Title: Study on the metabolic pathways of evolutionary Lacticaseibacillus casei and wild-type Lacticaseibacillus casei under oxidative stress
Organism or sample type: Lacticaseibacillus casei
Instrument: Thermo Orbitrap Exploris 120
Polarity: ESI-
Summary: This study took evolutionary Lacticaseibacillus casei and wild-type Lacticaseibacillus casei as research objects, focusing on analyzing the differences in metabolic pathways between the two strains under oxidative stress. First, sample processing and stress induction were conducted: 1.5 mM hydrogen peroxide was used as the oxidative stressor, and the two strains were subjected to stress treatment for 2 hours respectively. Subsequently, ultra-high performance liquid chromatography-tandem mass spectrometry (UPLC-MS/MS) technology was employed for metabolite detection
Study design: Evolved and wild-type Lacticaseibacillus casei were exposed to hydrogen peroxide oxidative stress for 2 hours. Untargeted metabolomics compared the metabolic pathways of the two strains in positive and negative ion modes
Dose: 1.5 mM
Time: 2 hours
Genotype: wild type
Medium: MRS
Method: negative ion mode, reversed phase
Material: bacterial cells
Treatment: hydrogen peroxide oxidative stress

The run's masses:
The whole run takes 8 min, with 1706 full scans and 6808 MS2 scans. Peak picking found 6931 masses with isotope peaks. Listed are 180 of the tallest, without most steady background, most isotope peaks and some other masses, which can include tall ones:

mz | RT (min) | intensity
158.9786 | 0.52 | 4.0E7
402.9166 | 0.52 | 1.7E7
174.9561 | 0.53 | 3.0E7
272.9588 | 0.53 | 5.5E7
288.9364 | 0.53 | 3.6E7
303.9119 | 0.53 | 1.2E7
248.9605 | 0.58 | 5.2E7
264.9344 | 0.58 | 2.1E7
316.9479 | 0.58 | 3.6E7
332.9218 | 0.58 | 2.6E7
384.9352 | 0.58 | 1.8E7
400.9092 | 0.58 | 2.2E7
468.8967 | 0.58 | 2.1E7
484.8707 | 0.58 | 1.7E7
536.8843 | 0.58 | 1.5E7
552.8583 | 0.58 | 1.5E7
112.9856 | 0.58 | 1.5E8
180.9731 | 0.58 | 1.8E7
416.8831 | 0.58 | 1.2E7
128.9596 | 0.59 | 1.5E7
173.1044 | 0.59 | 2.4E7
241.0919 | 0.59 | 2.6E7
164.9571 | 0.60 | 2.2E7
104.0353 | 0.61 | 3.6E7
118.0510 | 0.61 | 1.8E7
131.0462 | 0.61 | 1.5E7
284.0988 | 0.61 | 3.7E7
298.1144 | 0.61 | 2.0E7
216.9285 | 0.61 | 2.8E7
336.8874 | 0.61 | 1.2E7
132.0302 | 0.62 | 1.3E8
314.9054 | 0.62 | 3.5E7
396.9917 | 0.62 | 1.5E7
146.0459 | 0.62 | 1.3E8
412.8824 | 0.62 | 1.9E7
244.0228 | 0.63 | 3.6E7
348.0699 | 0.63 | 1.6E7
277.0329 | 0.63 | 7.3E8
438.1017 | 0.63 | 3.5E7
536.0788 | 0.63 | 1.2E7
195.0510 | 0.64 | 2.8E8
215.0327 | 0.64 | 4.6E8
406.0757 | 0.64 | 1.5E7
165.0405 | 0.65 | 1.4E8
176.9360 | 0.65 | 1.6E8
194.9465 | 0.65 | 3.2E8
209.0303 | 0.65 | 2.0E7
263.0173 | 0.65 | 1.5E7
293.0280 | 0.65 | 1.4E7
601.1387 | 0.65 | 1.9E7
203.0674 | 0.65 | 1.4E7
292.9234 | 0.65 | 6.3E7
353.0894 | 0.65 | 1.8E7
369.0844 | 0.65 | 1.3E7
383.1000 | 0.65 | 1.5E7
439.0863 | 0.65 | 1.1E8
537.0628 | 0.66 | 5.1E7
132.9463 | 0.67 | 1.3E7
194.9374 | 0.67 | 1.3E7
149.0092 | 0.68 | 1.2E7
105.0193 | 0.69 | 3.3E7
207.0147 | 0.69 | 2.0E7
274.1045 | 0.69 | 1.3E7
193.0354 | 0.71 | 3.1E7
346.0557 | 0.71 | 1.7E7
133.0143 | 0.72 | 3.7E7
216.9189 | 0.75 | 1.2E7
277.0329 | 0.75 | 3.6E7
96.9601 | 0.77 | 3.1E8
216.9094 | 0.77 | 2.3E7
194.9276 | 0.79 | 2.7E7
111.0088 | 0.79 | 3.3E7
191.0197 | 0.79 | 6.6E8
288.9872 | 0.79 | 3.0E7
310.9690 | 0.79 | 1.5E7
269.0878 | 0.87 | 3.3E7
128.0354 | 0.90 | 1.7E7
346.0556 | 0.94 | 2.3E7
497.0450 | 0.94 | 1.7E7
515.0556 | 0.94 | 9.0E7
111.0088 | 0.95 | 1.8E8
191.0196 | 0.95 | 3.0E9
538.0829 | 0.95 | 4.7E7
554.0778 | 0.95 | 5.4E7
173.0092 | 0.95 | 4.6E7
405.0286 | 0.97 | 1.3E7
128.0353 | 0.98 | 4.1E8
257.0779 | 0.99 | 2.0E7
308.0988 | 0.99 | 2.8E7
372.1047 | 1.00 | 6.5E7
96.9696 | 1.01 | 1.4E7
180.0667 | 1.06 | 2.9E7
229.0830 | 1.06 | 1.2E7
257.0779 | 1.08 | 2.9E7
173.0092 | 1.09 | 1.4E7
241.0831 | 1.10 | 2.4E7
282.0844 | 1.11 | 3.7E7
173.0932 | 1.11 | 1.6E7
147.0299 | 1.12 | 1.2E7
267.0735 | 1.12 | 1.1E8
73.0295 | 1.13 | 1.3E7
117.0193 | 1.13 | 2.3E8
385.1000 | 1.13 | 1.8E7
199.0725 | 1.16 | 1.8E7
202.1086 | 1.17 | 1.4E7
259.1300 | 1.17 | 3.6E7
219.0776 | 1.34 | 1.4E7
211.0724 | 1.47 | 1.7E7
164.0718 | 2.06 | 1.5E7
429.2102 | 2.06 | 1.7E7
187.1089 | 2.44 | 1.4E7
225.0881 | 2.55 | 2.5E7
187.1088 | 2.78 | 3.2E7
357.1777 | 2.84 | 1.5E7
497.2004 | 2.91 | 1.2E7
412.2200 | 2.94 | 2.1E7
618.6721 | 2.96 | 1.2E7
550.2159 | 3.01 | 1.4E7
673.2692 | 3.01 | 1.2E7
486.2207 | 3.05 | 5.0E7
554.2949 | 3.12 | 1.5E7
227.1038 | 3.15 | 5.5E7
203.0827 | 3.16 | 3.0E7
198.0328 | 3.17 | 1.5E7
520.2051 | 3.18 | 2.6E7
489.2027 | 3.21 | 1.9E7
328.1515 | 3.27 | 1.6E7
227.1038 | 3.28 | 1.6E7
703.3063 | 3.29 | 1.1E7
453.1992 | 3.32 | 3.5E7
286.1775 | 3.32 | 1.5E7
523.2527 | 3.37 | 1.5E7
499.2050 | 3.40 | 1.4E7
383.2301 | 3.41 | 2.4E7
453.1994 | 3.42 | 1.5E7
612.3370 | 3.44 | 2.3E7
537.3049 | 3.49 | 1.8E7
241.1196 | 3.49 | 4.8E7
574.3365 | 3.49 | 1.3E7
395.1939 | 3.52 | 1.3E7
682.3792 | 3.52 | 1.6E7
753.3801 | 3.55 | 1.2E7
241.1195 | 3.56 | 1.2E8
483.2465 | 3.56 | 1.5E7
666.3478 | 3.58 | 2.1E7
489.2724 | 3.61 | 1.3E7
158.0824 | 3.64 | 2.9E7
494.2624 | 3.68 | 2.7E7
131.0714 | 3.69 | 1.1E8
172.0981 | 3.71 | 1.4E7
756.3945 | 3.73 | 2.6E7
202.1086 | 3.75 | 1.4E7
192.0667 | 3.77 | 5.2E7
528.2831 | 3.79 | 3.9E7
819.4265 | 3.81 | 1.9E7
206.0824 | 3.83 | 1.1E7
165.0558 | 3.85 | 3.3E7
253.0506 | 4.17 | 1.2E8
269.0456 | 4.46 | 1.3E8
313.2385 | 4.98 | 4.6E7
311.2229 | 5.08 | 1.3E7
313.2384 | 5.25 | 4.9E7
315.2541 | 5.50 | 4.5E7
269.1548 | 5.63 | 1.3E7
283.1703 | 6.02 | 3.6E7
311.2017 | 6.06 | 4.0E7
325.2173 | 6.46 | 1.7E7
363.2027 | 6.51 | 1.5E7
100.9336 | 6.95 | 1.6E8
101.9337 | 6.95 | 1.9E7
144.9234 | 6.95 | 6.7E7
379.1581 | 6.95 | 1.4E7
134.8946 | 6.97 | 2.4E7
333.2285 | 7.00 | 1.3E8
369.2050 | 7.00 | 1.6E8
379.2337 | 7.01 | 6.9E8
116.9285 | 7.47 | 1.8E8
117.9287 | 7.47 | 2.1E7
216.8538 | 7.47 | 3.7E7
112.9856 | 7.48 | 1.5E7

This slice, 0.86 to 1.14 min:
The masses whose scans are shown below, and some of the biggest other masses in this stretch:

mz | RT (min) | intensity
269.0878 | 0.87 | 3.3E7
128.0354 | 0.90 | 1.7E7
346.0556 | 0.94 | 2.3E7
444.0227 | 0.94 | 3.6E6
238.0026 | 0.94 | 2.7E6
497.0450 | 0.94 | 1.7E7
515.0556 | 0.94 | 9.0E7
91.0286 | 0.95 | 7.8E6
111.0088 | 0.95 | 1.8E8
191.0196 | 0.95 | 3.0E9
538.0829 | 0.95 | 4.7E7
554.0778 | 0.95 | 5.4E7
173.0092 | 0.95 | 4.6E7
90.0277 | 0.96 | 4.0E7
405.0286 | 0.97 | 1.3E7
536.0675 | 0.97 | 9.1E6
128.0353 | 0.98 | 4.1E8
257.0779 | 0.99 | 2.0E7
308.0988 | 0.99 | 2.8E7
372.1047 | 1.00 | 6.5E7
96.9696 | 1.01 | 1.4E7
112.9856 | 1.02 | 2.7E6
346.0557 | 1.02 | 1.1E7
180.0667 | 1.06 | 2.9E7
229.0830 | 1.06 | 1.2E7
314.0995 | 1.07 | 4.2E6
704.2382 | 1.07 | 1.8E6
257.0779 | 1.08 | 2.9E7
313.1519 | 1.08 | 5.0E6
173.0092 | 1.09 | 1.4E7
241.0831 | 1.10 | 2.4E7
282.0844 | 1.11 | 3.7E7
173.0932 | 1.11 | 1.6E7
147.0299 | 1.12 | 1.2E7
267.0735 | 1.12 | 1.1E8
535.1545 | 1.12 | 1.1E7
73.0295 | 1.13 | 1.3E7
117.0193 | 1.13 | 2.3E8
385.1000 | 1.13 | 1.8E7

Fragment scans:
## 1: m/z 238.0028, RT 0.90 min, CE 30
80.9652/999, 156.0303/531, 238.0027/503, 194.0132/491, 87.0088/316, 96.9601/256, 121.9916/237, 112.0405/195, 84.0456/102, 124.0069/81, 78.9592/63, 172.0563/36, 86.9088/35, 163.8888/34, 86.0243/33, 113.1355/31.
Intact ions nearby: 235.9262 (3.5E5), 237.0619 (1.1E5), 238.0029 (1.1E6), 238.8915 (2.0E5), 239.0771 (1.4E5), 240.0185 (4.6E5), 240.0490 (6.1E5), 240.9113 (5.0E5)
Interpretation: Likely formula C6H9NO7S ([M-H]-, ion C6H8NO7S-).
Annotated peaks: 80.9652 HO3S-; 84.0456 C4H6NO-; 87.0088 C3H3O3-; 96.9601 HO4S-; 112.0405 C5H6NO2-; 121.9916 C2H4NO3S-; 124.0069 C2H6NO3S-; 156.0303 C6H6NO4- (H2O3S lost); 194.0132 C5H8NO5S- (CO2 lost); 238.0027 C6H8NO7S- (precursor)
Chance of each structure for C6H9NO7S [M-H]-: CC(=O)C(=O)NC(CS(=O)(=O)O)C(=O)O (in silico), p=0.13; CC(NC(=O)C1OC1C(=O)O)S(=O)(=O)O (in silico), p=0.05; 2-(aminomethyl)-4,7-dioxo-1,3-dioxepane-2-sulfonic acid, NCC1(S(=O)(=O)O)OC(=O)CCC(=O)O1, p=0.03; none of these, p=0.79

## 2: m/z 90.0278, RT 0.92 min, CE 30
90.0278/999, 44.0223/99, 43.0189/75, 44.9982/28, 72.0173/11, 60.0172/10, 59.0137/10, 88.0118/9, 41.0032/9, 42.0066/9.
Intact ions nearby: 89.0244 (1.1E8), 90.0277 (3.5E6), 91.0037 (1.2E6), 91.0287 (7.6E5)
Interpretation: Composition C3H5O3-; not identified further. What was isolated is the M+1 isotope of that ion.

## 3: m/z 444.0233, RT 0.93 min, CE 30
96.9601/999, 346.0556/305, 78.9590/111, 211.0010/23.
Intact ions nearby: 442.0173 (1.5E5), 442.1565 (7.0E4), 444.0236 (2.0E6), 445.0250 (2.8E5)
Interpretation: Likely inorganic or metal-containing ion.

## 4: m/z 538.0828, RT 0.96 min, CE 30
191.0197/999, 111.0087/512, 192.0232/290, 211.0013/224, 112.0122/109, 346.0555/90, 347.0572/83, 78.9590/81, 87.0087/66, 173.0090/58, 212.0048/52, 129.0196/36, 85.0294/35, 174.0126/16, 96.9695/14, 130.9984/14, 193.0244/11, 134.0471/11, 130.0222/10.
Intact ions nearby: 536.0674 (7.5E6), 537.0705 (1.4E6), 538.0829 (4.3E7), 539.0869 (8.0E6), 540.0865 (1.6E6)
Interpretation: Likely formula C16H22N5O14P ([M-H]-, ion C16H21N5O14P-). Likely class: Purine nucleotides.
Annotated peaks: 78.9590 O3P-; 87.0087 C3H3O3-; 111.0087 C5H3O3-; 173.0090 C6H5O6-; 191.0197 C6H7O7-; 211.0013 C5H8O7P-
Chance of each structure for C16H22N5O14P [M-H]-: Nc1ncnc2c1ncn2C1OC(COP(=O)(O)OC(=O)C(O)C(O)C(O)C(O)C(=O)O)C(O)C1O (in silico), p=0.06; Nc1ncnc2c1ncn2C1OC(COP(=O)(O)OC(C(=O)O)C(O)C(O)C(O)C(=O)O)C(O)C1O (in silico), p=0.06; none of these, p=0.88

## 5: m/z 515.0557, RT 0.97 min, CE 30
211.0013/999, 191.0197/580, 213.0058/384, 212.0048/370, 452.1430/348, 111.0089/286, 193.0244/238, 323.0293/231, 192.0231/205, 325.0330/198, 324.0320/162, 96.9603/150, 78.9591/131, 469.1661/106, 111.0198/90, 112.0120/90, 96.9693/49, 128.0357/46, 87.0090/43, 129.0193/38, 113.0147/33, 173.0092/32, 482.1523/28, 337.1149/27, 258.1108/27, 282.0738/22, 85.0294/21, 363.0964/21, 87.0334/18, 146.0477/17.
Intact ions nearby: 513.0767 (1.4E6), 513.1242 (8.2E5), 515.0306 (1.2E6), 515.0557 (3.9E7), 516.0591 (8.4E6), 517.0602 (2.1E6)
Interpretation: Likely formula C15H21N2O16P ([M-H]-, ion C15H20N2O16P-). A better scan would help confirm this.
Annotated peaks: 78.9591 O3P-; 87.0090 C3H3O3-; 96.9693 H2O4P-; 111.0089 C5H3O3-; 111.0198 C4H3N2O2-; 128.0357 C5H6NO3-; 191.0197 C6H7O7-; 211.0013 C5H8O7P-; 323.0293 C9H12N2O9P-; 325.0330 C10H14O10P-
Chance of each structure for C15H21N2O16P [M-H]-: O=C(O)C1(OP(=O)(O)OCC2OC(n3ccc(=O)[nH]c3=O)C(O)C2O)OC(O)C(O)C(O)C1O (in silico), p=0.12; none of these, p=0.88

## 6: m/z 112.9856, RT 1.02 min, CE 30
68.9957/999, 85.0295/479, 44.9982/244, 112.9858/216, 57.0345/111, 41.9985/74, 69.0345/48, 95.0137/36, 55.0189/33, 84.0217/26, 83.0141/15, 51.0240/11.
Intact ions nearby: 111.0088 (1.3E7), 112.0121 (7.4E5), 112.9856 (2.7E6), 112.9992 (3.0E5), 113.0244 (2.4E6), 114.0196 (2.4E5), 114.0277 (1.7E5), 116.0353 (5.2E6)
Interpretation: Tentatively Trifluoroacetic acid, O=C(O)C(F)(F)F or a related isomer (C2HF3O2, [M-H]-). The spectrum may be mixed.
Annotated peaks: 68.9957 CF3- (CO2 lost); 112.9858 C2F3O2- (precursor)
Chance of each structure for C2HF3O2 [M-H]-: Trifluoroacetic acid, O=C(O)C(F)(F)F, p=0.49; none of these, p=0.51

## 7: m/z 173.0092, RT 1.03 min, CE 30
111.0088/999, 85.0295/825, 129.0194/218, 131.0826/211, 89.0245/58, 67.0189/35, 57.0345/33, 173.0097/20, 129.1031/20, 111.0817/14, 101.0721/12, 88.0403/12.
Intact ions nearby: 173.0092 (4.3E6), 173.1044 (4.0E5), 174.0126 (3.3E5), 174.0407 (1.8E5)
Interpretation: [M-H]- of C6H6O6, probably Aconitic acid, O=C(O)C=C(CC(=O)O)C(=O)O. Likely class: Carboxylic acids and derivatives.
Annotated peaks: 85.0295 C4H5O2- (C2O4 lost); 89.0245 C3H5O3- (C3O3 lost); 111.0088 C5H3O3- (CH2O3 lost); 129.0194 C5H5O4- (CO2 lost); 173.0097 C6H5O6- (precursor)
Chance of each structure for C6H6O6 [M-H]-: Aconitic acid, O=C(O)C=C(CC(=O)O)C(=O)O, p=0.86; none of these, p=0.14

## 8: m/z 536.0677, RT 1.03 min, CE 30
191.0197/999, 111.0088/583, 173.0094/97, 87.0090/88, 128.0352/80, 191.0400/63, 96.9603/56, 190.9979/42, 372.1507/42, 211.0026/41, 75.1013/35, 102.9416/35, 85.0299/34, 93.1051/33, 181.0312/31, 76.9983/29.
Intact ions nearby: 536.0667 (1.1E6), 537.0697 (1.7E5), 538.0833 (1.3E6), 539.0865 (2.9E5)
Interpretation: Likely formula C16H20N5O14P ([M-H]-, ion C16H19N5O14P-).
Annotated peaks: 87.0090 C3H3O3-; 111.0088 C5H3O3-; 128.0352 C5H6NO3-; 173.0094 C6H5O6-; 191.0197 C6H7O7-; 211.0026 C6H4N4O3P-
Chance of each structure for C16H20N5O14P [M-H]-: Nc1nc2c(ncn2C2OC(COP(=O)(O)OC(=O)CC(O)(CC(=O)O)C(=O)O)C(O)C2O)c(=O)[nH]1 (in silico), p=0.16; none of these, p=0.84

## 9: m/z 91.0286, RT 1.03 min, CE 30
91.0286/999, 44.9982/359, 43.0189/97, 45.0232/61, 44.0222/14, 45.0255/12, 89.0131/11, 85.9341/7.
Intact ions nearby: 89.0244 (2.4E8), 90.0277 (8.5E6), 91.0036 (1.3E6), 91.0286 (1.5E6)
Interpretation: Losses from the precursor: CH2O2 to 45.0232. Small ions: 43.0189 C2H3O-.

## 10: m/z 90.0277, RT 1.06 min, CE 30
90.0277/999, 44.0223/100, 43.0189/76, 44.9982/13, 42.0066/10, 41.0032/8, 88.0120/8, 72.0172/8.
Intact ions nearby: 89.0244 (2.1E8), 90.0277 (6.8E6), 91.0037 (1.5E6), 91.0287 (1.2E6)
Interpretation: Composition C3H5O3-; not identified further. What was isolated is the M+1 isotope of that ion.

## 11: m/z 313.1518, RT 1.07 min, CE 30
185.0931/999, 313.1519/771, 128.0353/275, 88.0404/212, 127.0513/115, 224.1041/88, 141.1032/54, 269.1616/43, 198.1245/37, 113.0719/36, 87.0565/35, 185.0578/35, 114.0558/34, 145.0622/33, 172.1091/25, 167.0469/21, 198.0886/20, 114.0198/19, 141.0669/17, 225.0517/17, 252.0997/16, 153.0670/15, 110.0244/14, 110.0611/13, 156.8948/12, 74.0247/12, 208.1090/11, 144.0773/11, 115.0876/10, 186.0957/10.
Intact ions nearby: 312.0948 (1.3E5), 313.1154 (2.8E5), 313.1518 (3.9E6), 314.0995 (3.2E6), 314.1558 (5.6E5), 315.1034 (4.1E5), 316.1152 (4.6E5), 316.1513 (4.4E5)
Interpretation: Likely formula C13H22N4O5 ([M-H]-, ion C13H21N4O5-). Likely class: Polypeptides.
Annotated peaks: 88.0404 C3H6NO2-; 127.0513 C5H7N2O2-; 128.0353 C5H6NO3-; 141.1032 C7H13N2O-; 185.0931 C8H13N2O3-; 224.1041 C10H14N3O3- (C3H7NO2 lost); 269.1616 C12H21N4O3- (CO2 lost); 313.1519 C13H21N4O5- (precursor)
Chance of each structure for C13H22N4O5 [M-H]-: CC(N)C(=O)NCC(=O)N1CCCC1C(=O)NC(C)C(=O)O (in silico), p=0.12; CC(NC(=O)C1CCCN1C(=O)C(C)NC(=O)CN)C(=O)O, p=0.06; none of these, p=0.82

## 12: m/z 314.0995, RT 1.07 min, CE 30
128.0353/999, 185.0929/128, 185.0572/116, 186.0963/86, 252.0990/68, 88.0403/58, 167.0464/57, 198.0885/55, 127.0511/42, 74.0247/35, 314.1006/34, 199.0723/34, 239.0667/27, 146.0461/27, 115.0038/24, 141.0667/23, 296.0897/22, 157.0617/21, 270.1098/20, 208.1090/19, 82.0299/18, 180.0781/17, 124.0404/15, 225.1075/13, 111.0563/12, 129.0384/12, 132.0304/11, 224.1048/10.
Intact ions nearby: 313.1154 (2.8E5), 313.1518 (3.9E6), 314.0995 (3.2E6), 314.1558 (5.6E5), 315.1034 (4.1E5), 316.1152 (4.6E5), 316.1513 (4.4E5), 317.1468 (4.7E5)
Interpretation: Likely formula C12H17N3O7 ([M-H]-, ion C12H16N3O7-).
Annotated peaks: 88.0403 C3H6NO2-; 127.0511 C5H7N2O2-; 128.0353 C5H6NO3-; 167.0464 C7H7N2O3-; 185.0572 C7H9N2O4-; 185.0929 C8H13N2O3-; 198.0885 C8H12N3O3-; 252.0990 C11H14N3O4- (CH2O3 lost); 314.1006 C12H16N3O7- (precursor)
Chance of each structure for C12H17N3O7 [M-H]-: O=C(O)CCC(NC(=O)C1CCC(=O)N1)C(=O)NCC(=O)O (in silico), p=0.09; NCC(=O)N1C(=O)CCC1C(=O)NC(CCC(=O)O)C(=O)O, p=0.04; O=C(O)CCC(NC(=O)CNC(=O)C1CCC(=O)N1)C(=O)O (in silico), p=0.03; none of these, p=0.84

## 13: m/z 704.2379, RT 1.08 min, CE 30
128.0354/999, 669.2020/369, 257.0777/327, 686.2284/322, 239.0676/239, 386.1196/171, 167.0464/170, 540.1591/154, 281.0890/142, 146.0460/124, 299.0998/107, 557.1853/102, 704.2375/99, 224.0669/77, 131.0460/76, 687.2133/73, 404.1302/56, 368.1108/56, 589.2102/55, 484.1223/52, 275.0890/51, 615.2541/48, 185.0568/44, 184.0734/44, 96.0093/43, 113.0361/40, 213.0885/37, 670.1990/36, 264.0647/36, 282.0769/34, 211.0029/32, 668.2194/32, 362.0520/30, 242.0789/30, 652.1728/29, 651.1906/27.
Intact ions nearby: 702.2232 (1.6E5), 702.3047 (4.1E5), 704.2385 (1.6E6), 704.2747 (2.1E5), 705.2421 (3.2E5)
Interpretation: Ion C36H31FN9O6-; neutral C36H32FN9O6, RDBE 25; structure open.
Annotated peaks: 128.0354 C5H6NO3-; 131.0460 C4H7N2O3-; 146.0460 C5H8NO4-; 185.0568 C7H9N2O4-; 275.0890 C11H11N6O3-; 281.0890 C11H13N4O5-; 368.1108 C16H14N7O4-; 484.1223 C29H15FN5O2-; 669.2020 C36H26FN8O5- (H2O + NH3 lost); 686.2284 C36H29FN9O5- (H2O lost); 687.2133 C36H28FN8O6- (NH3 lost); 704.2375 C36H31FN9O6- (precursor)

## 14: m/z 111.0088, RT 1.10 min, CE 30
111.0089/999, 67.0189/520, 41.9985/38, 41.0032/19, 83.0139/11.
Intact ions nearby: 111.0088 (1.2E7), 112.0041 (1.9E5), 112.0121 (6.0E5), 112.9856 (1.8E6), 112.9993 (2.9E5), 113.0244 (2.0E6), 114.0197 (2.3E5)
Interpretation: Appears at about the same time as scan 5, which has this ion among its fragments, so it may be a piece broken off in the ion source. Without that clue: Tentatively 2-Furoic acid, O=C(O)c1ccco1 or a related isomer (C5H4O3, [M-H]-).
Annotated peaks: 67.0189 C4H3O- (CO2 lost); 111.0089 C5H3O3- (precursor)
Chance of each structure for C5H4O3 [M-H]-: 2-Furoic acid, O=C(O)c1ccco1, p=0.26; 4-hydroxycyclopent-4-ene-1,3-dione, O=C1C=C(O)C(=O)C1, p=0.09; 3-Furoic acid, O=C(O)c1ccoc1, p=0.07; 4-hydroxy-5-methylidenefuran-2-one, C=C1OC(=O)C=C1O, p=0.06; none of these, p=0.52

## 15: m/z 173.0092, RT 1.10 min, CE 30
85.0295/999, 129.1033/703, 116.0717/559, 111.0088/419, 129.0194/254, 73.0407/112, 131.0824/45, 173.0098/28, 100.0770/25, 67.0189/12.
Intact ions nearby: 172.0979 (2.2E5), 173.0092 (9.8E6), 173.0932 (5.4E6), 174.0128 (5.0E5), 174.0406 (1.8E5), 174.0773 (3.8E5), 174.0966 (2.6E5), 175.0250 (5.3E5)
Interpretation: Likely formula C6H6O6 ([M-H]-, ion C6H5O6-). Likely class: Carboxylic acids and derivatives.
Annotated peaks: 85.0295 C4H5O2- (C2O4 lost); 111.0088 C5H3O3- (CH2O3 lost); 129.0194 C5H5O4- (CO2 lost); 173.0098 C6H5O6- (precursor)
Chance of each structure for C6H6O6 [M-H]-: Aconitic acid, O=C(O)C=C(CC(=O)O)C(=O)O, p=0.29; 3,4-dihydroxyhexa-2,4-dienedioic acid, O=C(O)C=C(O)C(O)=CC(=O)O, p=0.19; 3-(carboxymethyl)-4-oxooxetane-2-carboxylic acid, O=C(O)CC1C(=O)OC1C(=O)O, p=0.09; none of these, p=0.43

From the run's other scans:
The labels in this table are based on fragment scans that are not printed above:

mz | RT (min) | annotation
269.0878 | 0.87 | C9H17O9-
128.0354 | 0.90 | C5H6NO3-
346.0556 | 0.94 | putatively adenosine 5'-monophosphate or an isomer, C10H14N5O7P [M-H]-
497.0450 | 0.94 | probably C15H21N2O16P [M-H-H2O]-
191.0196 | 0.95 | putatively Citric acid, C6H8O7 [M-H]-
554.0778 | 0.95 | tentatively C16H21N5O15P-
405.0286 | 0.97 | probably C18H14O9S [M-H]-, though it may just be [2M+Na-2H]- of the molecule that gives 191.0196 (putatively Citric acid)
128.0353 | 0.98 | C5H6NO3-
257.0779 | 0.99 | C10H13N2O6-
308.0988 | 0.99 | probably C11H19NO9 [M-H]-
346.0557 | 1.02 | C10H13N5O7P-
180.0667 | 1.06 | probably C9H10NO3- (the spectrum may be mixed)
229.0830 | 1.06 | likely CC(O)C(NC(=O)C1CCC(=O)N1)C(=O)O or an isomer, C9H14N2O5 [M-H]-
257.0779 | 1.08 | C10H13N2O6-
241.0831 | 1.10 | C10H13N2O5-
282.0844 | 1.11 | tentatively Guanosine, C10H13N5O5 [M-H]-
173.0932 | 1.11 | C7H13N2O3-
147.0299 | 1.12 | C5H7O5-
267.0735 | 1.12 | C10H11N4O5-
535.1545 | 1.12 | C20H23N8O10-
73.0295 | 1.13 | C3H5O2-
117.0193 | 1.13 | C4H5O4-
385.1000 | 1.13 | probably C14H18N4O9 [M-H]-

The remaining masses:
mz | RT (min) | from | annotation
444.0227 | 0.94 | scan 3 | probably an inorganic or metal-containing ion
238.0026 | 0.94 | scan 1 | probably C6H9NO7S [M-H]-
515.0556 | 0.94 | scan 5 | probably C15H21N2O16P [M-H]-
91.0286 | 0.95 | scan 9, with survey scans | probably an isotope peak of 89.0244
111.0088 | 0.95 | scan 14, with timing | tentatively 2-Furoic acid or an isomer, C5H4O3 [M-H]-, though it may just be an in-source fragment of the molecule that gives 515.0556 (C15H21N2O16P)
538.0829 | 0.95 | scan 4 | probably C16H22N5O14P [M-H]-
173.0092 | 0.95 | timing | probably [M-H-H2O]- of the molecule that gives 191.0196 (putatively Citric acid)
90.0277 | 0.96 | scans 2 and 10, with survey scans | probably an isotope peak of 89.0244
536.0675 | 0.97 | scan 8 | probably C16H20N5O14P [M-H]-
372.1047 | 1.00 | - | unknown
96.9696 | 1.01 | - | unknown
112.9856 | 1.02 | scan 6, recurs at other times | tentatively Trifluoroacetic acid or an isomer, C2HF3O2 [M-H]- (the spectrum may be mixed), usually a lab contaminant (perhaps background, or a peak's tail)
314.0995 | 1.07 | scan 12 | probably C12H17N3O7 [M-H]-
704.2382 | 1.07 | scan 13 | C36H31FN9O6-
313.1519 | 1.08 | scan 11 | probably C13H22N4O5 [M-H]-
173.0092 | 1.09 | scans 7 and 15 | likely Aconitic acid, C6H6O6 [M-H]-

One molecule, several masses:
- At 0.95 min, 2 masses probably come from one molecule, putatively Citric acid (C6H8O7): 191.0196 [M-H]- and 173.0092 [M-H-H2O]-.